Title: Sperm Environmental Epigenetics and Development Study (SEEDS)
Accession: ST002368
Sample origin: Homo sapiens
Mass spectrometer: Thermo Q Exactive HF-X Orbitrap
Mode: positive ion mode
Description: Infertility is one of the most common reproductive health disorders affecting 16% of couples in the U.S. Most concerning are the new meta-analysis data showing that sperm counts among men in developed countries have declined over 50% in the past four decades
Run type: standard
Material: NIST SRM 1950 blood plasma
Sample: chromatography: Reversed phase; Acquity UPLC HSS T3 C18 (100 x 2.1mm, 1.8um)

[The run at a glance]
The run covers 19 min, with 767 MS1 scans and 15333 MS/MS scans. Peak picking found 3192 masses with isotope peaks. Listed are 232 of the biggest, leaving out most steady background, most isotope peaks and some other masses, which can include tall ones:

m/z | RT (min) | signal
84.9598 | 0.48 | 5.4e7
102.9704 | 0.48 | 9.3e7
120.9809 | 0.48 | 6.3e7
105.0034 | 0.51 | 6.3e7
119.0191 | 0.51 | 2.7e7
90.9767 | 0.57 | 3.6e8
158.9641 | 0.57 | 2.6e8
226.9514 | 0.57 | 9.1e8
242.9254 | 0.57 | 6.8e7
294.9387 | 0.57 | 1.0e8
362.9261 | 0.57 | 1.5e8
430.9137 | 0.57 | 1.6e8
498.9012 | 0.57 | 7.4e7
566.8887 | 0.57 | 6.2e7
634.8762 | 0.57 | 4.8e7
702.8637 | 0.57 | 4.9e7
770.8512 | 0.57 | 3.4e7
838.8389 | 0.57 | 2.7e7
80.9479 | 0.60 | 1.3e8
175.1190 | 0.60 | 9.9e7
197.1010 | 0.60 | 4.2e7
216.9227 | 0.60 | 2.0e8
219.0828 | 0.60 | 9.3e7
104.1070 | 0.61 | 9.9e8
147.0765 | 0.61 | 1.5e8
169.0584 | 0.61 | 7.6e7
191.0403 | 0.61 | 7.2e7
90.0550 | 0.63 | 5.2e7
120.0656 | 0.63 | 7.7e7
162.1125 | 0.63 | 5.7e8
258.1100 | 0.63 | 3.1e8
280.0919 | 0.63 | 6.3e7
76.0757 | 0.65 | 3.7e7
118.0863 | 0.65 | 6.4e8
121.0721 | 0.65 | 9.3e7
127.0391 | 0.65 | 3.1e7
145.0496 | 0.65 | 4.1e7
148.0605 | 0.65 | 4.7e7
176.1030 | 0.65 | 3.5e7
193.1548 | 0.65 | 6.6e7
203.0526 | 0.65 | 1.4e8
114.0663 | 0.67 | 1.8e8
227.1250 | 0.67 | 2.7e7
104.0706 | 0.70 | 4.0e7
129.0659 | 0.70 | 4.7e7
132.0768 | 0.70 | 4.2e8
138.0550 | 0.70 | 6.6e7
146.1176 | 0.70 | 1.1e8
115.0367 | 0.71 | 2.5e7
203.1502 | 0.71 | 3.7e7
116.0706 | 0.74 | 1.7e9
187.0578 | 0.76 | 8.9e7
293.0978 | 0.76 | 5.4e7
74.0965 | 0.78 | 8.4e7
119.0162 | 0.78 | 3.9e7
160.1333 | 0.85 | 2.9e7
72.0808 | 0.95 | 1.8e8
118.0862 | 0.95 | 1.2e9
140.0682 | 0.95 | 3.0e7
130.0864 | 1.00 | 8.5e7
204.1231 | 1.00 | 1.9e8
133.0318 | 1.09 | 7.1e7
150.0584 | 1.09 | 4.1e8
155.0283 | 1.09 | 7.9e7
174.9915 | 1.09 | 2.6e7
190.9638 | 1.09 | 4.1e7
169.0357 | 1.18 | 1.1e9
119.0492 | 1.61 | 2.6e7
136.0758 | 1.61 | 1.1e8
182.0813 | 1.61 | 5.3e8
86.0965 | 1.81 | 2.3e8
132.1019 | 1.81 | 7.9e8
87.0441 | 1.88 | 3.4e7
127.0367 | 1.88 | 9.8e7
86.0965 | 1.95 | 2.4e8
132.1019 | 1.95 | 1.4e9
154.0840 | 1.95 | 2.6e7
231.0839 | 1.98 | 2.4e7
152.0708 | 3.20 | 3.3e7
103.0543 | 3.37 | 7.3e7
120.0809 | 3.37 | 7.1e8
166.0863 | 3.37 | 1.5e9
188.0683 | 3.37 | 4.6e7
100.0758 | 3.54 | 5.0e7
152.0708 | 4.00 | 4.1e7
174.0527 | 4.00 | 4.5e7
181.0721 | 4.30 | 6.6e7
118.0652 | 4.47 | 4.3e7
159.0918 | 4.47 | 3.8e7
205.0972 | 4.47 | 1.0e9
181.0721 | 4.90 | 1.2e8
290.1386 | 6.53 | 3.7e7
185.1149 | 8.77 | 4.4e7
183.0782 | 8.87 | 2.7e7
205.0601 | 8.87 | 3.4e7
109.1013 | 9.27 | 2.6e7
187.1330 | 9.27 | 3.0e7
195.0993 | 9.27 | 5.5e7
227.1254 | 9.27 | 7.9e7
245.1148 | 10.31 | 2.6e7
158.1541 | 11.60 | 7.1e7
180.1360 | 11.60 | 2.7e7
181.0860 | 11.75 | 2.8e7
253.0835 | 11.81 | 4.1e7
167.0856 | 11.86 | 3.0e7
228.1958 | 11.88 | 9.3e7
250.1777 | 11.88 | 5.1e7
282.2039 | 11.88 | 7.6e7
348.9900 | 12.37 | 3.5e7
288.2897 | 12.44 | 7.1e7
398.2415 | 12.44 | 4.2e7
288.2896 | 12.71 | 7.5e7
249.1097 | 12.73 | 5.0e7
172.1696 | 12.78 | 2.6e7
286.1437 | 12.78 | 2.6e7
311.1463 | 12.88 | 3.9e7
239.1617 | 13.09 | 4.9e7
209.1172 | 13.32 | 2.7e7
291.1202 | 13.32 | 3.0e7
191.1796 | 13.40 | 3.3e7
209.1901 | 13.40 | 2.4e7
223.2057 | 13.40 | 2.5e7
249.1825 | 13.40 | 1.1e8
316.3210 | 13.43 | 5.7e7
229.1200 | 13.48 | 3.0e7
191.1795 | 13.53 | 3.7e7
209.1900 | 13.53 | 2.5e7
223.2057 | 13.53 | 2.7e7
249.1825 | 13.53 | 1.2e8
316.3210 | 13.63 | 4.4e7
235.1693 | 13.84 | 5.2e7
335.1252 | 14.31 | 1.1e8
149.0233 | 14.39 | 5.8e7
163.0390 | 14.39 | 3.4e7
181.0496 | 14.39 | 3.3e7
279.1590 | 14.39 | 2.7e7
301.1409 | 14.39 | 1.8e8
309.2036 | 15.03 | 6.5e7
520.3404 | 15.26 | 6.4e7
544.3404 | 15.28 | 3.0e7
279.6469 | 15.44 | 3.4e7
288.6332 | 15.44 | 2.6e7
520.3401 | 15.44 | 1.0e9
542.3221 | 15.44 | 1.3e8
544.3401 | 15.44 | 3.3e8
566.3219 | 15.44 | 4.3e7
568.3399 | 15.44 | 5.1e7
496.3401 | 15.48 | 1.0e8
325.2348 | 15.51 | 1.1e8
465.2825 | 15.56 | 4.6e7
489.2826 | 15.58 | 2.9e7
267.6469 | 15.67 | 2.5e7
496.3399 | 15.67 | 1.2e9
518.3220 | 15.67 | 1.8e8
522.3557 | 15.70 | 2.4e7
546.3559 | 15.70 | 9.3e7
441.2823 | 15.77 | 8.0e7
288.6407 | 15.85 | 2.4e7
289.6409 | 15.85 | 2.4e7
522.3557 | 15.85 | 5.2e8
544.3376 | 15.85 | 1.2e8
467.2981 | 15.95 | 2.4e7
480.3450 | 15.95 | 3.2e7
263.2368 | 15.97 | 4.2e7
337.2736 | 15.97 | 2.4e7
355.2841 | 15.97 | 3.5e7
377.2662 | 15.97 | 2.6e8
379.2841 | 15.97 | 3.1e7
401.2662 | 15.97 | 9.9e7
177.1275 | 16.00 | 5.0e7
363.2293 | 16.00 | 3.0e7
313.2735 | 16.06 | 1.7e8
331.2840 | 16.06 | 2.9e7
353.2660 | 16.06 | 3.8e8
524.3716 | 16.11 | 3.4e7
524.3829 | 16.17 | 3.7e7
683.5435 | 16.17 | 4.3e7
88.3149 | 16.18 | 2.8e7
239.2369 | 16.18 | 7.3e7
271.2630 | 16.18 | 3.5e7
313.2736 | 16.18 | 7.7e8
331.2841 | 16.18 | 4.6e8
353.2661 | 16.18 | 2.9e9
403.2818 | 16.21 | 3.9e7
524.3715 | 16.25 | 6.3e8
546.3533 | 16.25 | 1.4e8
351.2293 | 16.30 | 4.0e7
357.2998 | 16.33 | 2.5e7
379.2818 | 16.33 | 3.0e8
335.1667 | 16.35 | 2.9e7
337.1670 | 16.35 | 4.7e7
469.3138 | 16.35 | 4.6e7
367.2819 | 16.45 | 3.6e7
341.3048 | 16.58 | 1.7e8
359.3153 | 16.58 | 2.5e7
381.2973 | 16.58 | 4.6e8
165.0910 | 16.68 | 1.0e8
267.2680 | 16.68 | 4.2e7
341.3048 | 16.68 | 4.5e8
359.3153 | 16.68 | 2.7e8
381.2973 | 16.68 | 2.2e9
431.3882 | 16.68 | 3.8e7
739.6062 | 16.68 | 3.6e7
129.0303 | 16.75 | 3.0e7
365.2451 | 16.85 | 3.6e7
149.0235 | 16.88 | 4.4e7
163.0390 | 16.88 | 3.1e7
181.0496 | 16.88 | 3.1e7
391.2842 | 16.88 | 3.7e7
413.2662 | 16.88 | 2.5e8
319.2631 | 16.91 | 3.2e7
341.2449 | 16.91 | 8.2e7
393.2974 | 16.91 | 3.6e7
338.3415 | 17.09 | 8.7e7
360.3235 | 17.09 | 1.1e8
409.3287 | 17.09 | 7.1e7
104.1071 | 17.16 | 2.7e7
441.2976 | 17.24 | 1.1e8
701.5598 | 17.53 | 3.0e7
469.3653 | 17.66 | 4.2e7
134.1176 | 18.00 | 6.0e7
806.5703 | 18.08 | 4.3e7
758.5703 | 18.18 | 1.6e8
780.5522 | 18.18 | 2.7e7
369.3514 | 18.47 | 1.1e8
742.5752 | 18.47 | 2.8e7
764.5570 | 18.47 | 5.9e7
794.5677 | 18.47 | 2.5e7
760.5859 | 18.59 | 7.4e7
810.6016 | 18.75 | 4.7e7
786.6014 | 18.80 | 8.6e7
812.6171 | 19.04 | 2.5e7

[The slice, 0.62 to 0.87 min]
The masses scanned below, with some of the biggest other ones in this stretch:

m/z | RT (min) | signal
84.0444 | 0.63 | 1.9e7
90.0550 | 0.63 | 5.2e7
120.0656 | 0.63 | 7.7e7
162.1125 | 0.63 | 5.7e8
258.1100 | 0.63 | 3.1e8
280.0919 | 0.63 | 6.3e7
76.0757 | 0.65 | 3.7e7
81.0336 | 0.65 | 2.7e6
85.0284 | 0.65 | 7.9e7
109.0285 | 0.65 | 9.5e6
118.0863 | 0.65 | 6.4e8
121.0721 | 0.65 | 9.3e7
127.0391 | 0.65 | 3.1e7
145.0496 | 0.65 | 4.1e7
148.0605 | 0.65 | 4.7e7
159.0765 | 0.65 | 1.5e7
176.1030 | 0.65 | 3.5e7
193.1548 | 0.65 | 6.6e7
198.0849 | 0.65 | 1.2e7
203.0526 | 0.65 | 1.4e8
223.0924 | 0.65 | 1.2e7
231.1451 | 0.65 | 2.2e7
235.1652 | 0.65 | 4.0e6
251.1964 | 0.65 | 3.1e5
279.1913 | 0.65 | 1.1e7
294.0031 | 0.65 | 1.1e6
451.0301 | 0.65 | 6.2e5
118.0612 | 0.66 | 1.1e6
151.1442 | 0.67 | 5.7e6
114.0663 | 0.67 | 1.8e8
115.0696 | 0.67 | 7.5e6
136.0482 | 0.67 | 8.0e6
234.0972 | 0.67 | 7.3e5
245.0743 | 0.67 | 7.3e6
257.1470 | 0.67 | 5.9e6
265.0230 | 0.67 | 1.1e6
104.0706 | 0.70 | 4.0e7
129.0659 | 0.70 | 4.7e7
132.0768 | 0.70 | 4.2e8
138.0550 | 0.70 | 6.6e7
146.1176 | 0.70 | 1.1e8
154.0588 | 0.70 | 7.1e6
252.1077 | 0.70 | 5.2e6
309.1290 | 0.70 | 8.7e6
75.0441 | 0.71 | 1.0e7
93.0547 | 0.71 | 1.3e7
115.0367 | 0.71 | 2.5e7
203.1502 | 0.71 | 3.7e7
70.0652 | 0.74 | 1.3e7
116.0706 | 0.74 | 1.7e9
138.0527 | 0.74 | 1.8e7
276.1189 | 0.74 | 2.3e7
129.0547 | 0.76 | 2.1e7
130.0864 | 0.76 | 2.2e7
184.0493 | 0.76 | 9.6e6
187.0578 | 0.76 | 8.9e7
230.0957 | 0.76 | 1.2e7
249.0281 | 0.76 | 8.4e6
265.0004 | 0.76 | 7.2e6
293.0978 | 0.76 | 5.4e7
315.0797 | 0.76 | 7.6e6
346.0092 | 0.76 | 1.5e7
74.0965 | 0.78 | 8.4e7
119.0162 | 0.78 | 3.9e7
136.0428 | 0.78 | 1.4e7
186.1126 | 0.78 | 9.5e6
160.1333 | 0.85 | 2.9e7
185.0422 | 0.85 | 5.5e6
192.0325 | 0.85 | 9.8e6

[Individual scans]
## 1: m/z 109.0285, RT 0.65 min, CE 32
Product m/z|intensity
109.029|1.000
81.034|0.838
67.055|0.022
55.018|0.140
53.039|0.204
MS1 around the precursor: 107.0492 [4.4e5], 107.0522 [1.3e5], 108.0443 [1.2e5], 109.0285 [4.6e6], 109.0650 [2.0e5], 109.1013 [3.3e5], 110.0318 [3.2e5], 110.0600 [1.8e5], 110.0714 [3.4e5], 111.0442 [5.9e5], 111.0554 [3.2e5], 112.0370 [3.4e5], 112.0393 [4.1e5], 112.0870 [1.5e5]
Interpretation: The ion is C6H5O2+.
Annotated peaks: m/z 53.039 C4H5+ | m/z 55.018 C3H3O+ | m/z 81.034 C5H5O+ | m/z 109.029 C6H5O2+ (precursor)

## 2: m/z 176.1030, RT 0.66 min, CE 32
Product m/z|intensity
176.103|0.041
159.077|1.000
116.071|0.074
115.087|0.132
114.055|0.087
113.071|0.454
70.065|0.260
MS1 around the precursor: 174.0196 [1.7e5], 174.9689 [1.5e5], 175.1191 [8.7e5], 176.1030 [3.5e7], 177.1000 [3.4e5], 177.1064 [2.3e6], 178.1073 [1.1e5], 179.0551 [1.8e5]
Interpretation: [M+H]+ of Citrulline (C6H13N3O3); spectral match. NC(=O)NCCCC(N)C(=O)O. Compound class: Organic acids and derivatives > Carboxylic acids and derivatives.
Annotated peaks: m/z 70.065 C4H8N+ | m/z 113.071 C5H9N2O+ | m/z 114.055 C5H8NO2+ | m/z 115.087 C5H11N2O+ | m/z 116.071 C5H10NO2+ (*CCCC(N)C(=O)O) | m/z 159.077 C6H11N2O3+ | m/z 176.103 C6H14N3O3+ (precursor)

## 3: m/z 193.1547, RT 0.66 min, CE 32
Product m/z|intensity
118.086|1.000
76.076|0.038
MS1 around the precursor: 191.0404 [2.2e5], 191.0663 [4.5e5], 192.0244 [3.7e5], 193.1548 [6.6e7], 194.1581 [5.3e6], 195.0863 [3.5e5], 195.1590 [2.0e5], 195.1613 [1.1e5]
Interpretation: The ion is C8H21N2O3+.
Annotated peaks: m/z 118.086 C5H12NO2+

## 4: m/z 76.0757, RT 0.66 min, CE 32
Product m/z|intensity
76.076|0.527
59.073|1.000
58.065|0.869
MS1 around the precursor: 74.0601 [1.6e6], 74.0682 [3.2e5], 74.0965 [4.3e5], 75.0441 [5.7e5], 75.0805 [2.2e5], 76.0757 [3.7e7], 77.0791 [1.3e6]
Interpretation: C3H9NO, seen as [M+H]+; assigned to Trimethylamine N-oxide, C[N+](C)(C)[O-]. Class: Organonitrogen compounds.
Chance of each structure for C3H9NO [M+H]+: Trimethylamine N-oxide, C[N+](C)(C)[O-], p=0.90 | none of these, p=0.10
Annotated peaks: m/z 58.065 C3H8N+ | m/z 76.076 C3H10NO+ (precursor)

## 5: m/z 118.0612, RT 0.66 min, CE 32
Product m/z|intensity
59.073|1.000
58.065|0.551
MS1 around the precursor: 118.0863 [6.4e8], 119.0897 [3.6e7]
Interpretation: Likely formula C3H7N3O2 ([M+H]+, ion C3H8N3O2+). The spectrum may be mixed.

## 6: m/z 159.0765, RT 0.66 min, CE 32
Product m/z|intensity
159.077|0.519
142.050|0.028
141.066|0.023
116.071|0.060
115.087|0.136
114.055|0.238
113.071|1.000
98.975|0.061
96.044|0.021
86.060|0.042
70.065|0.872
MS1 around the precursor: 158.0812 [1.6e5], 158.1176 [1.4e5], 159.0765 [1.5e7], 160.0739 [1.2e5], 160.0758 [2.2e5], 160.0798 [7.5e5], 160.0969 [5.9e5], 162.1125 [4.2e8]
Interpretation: Comes out with scan 2, and together they fit one molecule, C6H13N3O3, as [M+H]+ there and [M+H-NH3]+ here. The ion is then C6H11N2O3+.
Annotated peaks: m/z 70.065 C4H8N+ | m/z 86.060 C4H8NO+ | m/z 113.071 C5H9N2O+ | m/z 114.055 C5H8NO2+ | m/z 115.087 C5H11N2O+ | m/z 116.071 C5H10NO2+ | m/z 159.077 C6H11N2O3+ (precursor)

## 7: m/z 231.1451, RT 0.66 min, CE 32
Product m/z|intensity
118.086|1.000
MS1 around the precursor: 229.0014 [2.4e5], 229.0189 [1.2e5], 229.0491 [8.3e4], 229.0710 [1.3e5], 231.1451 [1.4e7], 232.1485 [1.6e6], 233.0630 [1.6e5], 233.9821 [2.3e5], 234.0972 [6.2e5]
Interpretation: The ion is C9H19N4O3+. This scan alone may not settle the call.
Annotated peaks: m/z 118.086 C5H12NO2+

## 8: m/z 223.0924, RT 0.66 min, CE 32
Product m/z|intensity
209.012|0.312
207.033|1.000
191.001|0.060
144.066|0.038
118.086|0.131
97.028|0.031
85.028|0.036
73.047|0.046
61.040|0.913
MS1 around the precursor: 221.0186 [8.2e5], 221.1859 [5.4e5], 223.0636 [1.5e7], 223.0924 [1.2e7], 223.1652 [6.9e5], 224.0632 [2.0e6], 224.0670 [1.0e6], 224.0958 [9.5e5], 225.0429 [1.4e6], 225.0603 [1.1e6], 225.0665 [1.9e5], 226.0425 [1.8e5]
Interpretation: The ion is C7H15N2O6+. The spectrum may be mixed.

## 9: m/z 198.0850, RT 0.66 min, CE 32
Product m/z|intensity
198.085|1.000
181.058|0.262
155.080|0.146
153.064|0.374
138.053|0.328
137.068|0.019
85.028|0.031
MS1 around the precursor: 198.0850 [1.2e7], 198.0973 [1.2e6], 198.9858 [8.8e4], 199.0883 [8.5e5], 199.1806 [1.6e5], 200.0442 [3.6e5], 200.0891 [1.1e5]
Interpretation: Appears at about the same time as scan 2, and the two masses fit one molecule, C6H13N3O3, as [M+H]+ there and [M+Na]+ here. C6H13N3O3, seen as [M+Na]+. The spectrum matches Citrulline, NC(=O)NCCCC(N)C(=O)O (MSI level 2). Compound class: Organic acids and derivatives / Carboxylic acids and derivatives.
Annotated peaks: m/z 137.068 C5H10N2NaO+ | m/z 138.053 C5H9NNaO2+ | m/z 153.064 C5H10N2NaO2+ | m/z 155.080 C5H12N2NaO2+ | m/z 181.058 C6H10N2NaO3+ | m/z 198.085 C6H13N3NaO3+ (precursor)

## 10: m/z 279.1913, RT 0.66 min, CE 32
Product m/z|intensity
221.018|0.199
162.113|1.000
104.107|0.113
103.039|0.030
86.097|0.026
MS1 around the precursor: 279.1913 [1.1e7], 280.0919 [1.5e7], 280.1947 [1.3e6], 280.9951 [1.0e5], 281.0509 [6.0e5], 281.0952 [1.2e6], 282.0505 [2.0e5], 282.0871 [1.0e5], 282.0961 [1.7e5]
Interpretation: Best ion formula, uncertain: C12H27N2O5+. This scan alone may not settle the call.
Annotated peaks: m/z 104.107 C5H14NO+ | m/z 162.113 C7H16NO3+

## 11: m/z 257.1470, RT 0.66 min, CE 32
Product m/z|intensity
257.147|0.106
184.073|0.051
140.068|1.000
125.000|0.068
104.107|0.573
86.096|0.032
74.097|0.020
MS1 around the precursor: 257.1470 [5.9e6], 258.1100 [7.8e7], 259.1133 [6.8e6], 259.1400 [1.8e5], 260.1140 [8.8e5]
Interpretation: The ion is C10H22N2NaO4+. Class: Carboxylic acids and derivatives.
Annotated peaks: m/z 104.107 C5H14NO+ | m/z 140.068 C5H11NNaO2+ | m/z 257.147 C10H22N2NaO4+ (precursor)

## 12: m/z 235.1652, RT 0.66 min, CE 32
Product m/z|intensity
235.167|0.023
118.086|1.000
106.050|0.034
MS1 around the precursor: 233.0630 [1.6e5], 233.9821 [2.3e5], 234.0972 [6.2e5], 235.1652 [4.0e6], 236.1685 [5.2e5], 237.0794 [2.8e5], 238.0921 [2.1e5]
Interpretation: The ion is C10H23N2O4+.
Annotated peaks: m/z 118.086 C5H12NO2+ | m/z 235.167 C10H23N2O4+ (precursor)

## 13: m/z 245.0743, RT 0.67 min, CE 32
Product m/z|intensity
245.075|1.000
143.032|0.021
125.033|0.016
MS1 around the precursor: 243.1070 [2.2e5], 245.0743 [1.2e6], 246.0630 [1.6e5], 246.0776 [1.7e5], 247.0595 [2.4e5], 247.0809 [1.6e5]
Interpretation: The ion is C7H14N2NaO6+. Class: Organooxygen compounds.
Annotated peaks: m/z 125.033 C3H6N2NaO2+ | m/z 143.032 C4H8NaO4+ | m/z 245.075 C7H14N2NaO6+ (precursor)

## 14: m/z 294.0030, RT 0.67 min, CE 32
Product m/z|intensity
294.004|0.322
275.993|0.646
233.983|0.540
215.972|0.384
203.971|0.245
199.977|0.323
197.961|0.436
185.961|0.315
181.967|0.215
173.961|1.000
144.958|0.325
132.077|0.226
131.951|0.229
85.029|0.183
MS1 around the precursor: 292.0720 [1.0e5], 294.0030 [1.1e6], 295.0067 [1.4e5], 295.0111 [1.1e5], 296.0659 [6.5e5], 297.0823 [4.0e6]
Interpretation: Likely inorganic or metal-containing ion.

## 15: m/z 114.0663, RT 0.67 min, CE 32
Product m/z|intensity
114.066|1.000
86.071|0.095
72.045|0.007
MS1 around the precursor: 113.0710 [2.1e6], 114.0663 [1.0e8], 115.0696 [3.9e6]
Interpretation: [M+H]+ of C4H7N3O; best candidate, uncertain: Creatinine, CN1CC(=O)NC1=N. This scan alone may not settle the call.
Chance of each structure for C4H7N3O [M+H]+: Creatinine, CN1CC(=O)NC1=N, p=0.55 | none of these, p=0.45
Annotated peaks: m/z 72.045 C3H6NO+ | m/z 86.071 C3H8N3+ | m/z 114.066 C4H8N3O+ (precursor)

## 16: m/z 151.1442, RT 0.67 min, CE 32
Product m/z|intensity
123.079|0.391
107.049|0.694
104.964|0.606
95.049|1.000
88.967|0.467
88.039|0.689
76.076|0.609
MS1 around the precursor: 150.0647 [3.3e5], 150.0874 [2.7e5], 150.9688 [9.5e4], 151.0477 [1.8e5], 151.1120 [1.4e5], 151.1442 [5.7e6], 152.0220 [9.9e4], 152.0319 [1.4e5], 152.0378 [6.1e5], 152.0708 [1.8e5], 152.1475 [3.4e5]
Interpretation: The ion is C6H19N2O2+. Another ion of the same compound would help confirm this. Much of the strong signal is not assigned to this ion.

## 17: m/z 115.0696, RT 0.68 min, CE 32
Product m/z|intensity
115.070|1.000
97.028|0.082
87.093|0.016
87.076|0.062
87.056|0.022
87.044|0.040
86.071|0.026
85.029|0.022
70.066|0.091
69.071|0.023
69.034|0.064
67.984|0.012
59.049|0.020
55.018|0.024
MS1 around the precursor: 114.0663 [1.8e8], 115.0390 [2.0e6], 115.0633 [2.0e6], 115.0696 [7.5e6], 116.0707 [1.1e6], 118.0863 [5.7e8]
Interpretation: The ion is C4H8N3O+. The selected precursor is its M+1 isotope peak.

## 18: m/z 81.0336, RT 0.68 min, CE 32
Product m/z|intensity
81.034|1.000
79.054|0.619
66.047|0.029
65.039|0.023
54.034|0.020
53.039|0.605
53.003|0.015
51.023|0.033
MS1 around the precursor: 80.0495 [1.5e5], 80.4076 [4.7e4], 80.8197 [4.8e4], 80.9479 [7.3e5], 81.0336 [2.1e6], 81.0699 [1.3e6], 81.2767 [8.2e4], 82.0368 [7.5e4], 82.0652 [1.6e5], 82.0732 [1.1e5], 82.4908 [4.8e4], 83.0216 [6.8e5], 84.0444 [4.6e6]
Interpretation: Appears at about the same time as scan 1, whose fragments include this mass, so it may be a piece broken off in the ion source. From this scan alone: The ion is C5H5O+. The spectrum may be mixed.

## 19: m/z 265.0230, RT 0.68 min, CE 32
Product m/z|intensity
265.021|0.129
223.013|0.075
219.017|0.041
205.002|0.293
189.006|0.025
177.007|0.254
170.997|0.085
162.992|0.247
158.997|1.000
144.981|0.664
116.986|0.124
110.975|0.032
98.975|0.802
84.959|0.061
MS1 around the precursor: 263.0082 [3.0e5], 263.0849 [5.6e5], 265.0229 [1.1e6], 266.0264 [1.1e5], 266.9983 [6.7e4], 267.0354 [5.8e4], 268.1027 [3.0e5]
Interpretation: Reads as calcium adduct ion (CaC7H13O8+).

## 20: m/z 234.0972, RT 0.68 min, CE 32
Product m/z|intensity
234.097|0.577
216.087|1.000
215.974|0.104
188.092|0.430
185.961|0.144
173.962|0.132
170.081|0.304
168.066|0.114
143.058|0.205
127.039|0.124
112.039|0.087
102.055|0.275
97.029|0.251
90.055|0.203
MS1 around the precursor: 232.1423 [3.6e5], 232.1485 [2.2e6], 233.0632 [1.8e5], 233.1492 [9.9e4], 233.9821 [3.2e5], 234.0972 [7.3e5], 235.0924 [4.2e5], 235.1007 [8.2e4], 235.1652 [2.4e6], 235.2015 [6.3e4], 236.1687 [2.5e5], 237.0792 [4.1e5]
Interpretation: The ion is C9H16NO6+. Class: Carboxylic acids and derivatives.
Annotated peaks: m/z 90.055 C3H8NO2+ | m/z 97.029 C5H5O2+ | m/z 102.055 C4H8NO2+ | m/z 112.039 C5H6NO2+ | m/z 127.039 C6H7O3+ | m/z 168.066 C8H10NO3+ | m/z 170.081 C8H12NO3+ | m/z 188.092 C8H14NO4+ | m/z 216.087 C9H14NO5+ | m/z 234.097 C9H16NO6+ (precursor)

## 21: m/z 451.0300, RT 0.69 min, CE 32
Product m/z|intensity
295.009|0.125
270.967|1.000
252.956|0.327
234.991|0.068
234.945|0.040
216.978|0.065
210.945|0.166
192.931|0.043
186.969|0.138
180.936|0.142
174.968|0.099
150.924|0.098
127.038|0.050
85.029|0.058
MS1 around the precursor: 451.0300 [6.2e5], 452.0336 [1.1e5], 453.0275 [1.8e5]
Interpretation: Likely inorganic or metal-containing ion.

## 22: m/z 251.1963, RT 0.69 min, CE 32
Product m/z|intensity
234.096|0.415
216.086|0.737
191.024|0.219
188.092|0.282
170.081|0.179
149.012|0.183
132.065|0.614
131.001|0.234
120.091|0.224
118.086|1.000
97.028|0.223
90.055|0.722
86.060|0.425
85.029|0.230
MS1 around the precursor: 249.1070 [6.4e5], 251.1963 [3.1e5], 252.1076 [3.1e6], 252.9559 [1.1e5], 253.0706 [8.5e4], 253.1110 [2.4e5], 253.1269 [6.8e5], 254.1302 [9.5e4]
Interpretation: Small ions: 118.086 C5H12NO2+, 90.055 C3H8NO2+. Formula: undetermined. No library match.

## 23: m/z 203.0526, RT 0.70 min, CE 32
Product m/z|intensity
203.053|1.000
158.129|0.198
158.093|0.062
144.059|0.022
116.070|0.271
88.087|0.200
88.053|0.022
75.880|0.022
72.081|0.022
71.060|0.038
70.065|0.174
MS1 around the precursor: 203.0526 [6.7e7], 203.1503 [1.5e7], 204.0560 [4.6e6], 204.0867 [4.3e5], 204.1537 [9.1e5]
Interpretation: Formula: undetermined. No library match.

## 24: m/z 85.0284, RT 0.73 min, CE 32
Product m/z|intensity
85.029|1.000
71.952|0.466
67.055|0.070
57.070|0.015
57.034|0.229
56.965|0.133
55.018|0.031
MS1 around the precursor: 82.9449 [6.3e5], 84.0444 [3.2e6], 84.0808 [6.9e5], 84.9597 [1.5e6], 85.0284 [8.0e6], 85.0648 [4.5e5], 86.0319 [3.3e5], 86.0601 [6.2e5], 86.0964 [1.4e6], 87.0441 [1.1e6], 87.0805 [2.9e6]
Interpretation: The ion is C4H5O2+. May be an in-source fragment.

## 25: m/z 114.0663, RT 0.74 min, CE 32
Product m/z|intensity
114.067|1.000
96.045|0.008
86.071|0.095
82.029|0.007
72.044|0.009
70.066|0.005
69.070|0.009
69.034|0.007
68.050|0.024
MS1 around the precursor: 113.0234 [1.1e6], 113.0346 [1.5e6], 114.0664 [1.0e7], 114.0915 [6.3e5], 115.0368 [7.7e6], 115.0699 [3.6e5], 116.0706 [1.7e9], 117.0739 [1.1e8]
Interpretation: [M+H]+ of C4H7N3O; probably Creatinine, CN1CC(=O)NC1=N or a near isomer.
Chance of each structure for C4H7N3O [M+H]+: Creatinine, CN1CC(=O)NC1=N, p=0.41 | none of these, p=0.59
Annotated peaks: m/z 72.044 C3H6NO+ | m/z 86.071 C3H8N3+ | m/z 114.067 C4H8N3O+ (precursor)

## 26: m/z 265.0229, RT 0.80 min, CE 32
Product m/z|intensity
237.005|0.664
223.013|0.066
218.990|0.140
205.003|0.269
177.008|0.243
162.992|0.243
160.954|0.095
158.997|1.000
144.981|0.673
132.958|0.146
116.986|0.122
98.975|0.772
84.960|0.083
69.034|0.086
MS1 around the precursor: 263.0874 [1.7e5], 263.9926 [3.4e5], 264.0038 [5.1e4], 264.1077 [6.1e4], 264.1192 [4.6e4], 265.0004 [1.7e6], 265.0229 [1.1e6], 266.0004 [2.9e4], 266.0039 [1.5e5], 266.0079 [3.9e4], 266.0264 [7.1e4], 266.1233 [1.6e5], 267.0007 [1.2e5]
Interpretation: Reads as calcium adduct ion (CaC7H13O8+). This scan alone may not settle the call. The spectrum may be mixed.

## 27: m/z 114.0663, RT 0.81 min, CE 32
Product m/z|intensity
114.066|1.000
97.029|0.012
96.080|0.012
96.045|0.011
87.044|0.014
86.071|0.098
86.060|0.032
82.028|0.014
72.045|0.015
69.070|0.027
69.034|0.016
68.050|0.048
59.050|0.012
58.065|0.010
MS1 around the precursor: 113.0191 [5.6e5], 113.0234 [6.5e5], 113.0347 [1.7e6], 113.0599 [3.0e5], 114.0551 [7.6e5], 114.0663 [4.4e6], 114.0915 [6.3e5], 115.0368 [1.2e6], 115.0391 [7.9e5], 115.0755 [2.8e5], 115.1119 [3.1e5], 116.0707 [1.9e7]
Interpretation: [M+H]+ of C4H7N3O; probably Creatinine, CN1CC(=O)NC1=N or a near isomer.

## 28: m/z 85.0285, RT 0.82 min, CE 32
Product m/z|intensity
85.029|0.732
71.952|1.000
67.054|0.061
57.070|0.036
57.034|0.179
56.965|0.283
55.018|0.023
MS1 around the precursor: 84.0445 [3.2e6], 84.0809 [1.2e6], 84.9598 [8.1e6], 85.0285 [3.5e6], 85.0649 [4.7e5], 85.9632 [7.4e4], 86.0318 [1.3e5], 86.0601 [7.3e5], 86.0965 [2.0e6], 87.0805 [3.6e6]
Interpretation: The ion is C4H5O2+. This scan alone may not settle the call. The spectrum may be mixed.

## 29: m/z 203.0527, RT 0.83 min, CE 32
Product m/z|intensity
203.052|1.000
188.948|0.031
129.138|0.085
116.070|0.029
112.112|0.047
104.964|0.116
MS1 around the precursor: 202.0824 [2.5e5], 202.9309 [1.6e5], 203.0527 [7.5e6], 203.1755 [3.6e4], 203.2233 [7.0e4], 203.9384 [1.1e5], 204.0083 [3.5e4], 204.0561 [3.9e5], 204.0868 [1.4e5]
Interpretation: Best ion formula, uncertain: C6H12NaO6+. This scan alone may not settle the call.

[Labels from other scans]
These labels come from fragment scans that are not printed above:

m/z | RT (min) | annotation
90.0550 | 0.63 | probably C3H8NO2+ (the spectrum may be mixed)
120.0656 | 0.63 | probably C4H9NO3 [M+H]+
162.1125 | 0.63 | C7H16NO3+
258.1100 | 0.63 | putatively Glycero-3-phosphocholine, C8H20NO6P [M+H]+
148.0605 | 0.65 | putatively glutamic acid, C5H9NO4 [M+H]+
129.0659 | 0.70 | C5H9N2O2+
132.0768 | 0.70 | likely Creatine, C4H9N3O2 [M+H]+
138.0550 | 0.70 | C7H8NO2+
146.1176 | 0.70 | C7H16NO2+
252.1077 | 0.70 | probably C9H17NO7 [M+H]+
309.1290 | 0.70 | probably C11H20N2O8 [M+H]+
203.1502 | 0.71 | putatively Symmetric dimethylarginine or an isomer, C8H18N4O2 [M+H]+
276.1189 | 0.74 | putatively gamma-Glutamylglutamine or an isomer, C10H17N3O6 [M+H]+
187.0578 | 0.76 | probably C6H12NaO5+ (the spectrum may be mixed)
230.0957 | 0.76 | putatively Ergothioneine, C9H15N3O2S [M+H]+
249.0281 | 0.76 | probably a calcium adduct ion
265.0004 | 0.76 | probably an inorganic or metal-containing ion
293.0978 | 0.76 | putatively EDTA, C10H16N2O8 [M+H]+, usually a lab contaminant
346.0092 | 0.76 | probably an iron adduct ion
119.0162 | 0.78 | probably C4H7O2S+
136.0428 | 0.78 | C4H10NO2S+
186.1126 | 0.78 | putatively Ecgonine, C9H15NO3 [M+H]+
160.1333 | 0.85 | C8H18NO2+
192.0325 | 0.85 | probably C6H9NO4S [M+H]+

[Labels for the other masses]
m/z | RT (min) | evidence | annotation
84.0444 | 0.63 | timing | probably [M+H-2H2O]+ of the molecule that gives 120.0656 (C4H9NO3)
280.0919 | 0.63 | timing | probably [M+Na]+ of the molecule that gives 258.1100 (putatively Glycero-3-phosphocholine)
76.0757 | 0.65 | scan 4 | Trimethylamine N-oxide, C3H9NO [M+H]+
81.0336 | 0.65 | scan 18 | probably C5H5O+ (the spectrum may be mixed)
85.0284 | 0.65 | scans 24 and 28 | probably C4H5O2+
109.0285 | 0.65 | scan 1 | C6H5O2+
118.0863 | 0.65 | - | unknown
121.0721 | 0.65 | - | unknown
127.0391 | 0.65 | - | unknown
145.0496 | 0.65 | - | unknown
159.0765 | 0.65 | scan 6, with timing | probably [M+H-NH3]+ of the molecule that gives 176.1030 (putatively Citrulline)
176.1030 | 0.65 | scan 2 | putatively Citrulline, C6H13N3O3 [M+H]+
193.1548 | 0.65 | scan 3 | C8H21N2O3+
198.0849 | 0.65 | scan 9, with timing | probably [M+Na]+ of the molecule that gives 176.1030 (putatively Citrulline)
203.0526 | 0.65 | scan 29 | tentatively C6H12NaO6+
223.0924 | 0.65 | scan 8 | probably C7H15N2O6+ (the spectrum may be mixed)
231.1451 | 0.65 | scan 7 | probably C9H19N4O3+
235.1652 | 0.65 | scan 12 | C10H23N2O4+
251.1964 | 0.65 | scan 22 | unknown
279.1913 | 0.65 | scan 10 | tentatively C12H27N2O5+
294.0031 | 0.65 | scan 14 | probably an inorganic or metal-containing ion
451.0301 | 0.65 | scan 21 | probably an inorganic or metal-containing ion
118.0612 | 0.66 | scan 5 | probably C3H7N3O2 [M+H]+ (the spectrum may be mixed)
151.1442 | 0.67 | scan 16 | probably C6H19N2O2+ (the spectrum may be mixed)
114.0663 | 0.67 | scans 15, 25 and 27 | likely Creatinine or an isomer, C4H7N3O [M+H]+
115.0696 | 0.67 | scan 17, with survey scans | probably an isotope peak of 114.0663
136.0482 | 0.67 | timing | probably [M+Na]+ of the molecule that gives 114.0663 (likely Creatinine or an isomer)
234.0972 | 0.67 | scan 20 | C9H16NO6+
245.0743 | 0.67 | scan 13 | C7H14N2NaO6+
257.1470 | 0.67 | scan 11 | C10H22N2NaO4+
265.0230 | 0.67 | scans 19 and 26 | probably a calcium adduct ion
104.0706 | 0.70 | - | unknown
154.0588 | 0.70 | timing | probably [M+Na]+ of the molecule that gives 132.0768 (likely Creatine)
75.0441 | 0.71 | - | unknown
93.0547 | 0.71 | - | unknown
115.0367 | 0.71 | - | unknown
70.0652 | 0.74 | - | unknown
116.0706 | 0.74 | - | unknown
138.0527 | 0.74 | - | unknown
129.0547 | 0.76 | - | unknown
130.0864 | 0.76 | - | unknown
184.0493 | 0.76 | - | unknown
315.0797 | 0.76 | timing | probably [M+Na]+ of the molecule that gives 293.0978 (putatively EDTA), usually a lab contaminant
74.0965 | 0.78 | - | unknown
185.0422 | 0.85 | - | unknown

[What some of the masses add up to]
- At 0.63 min, 2 masses probably come from one molecule, putatively Glycero-3-phosphocholine (C8H20NO6P): 258.1100 [M+H]+ and 280.0919 [M+Na]+.
- At 0.63 min, 2 masses probably come from one molecule, C4H9NO3: 120.0656 [M+H]+ and 84.0444 [M+H-2H2O]+.
- At 0.65 min, 3 masses probably come from one molecule, putatively Citrulline (C6H13N3O3): 176.1030 [M+H]+, 198.0849 [M+Na]+ and 159.0765 [M+H-NH3]+.
- At 0.67 min, 2 masses probably come from one molecule, likely Creatinine or an isomer (C4H7N3O): 114.0663 [M+H]+ and 136.0482 [M+Na]+.
- At 0.70 min, 2 masses probably come from one molecule, likely Creatine (C4H9N3O2): 132.0768 [M+H]+ and 154.0588 [M+Na]+.
- At 0.76 min, 2 masses probably come from one molecule, putatively EDTA (C10H16N2O8), usually a lab contaminant: 293.0978 [M+H]+ and 315.0797 [M+Na]+.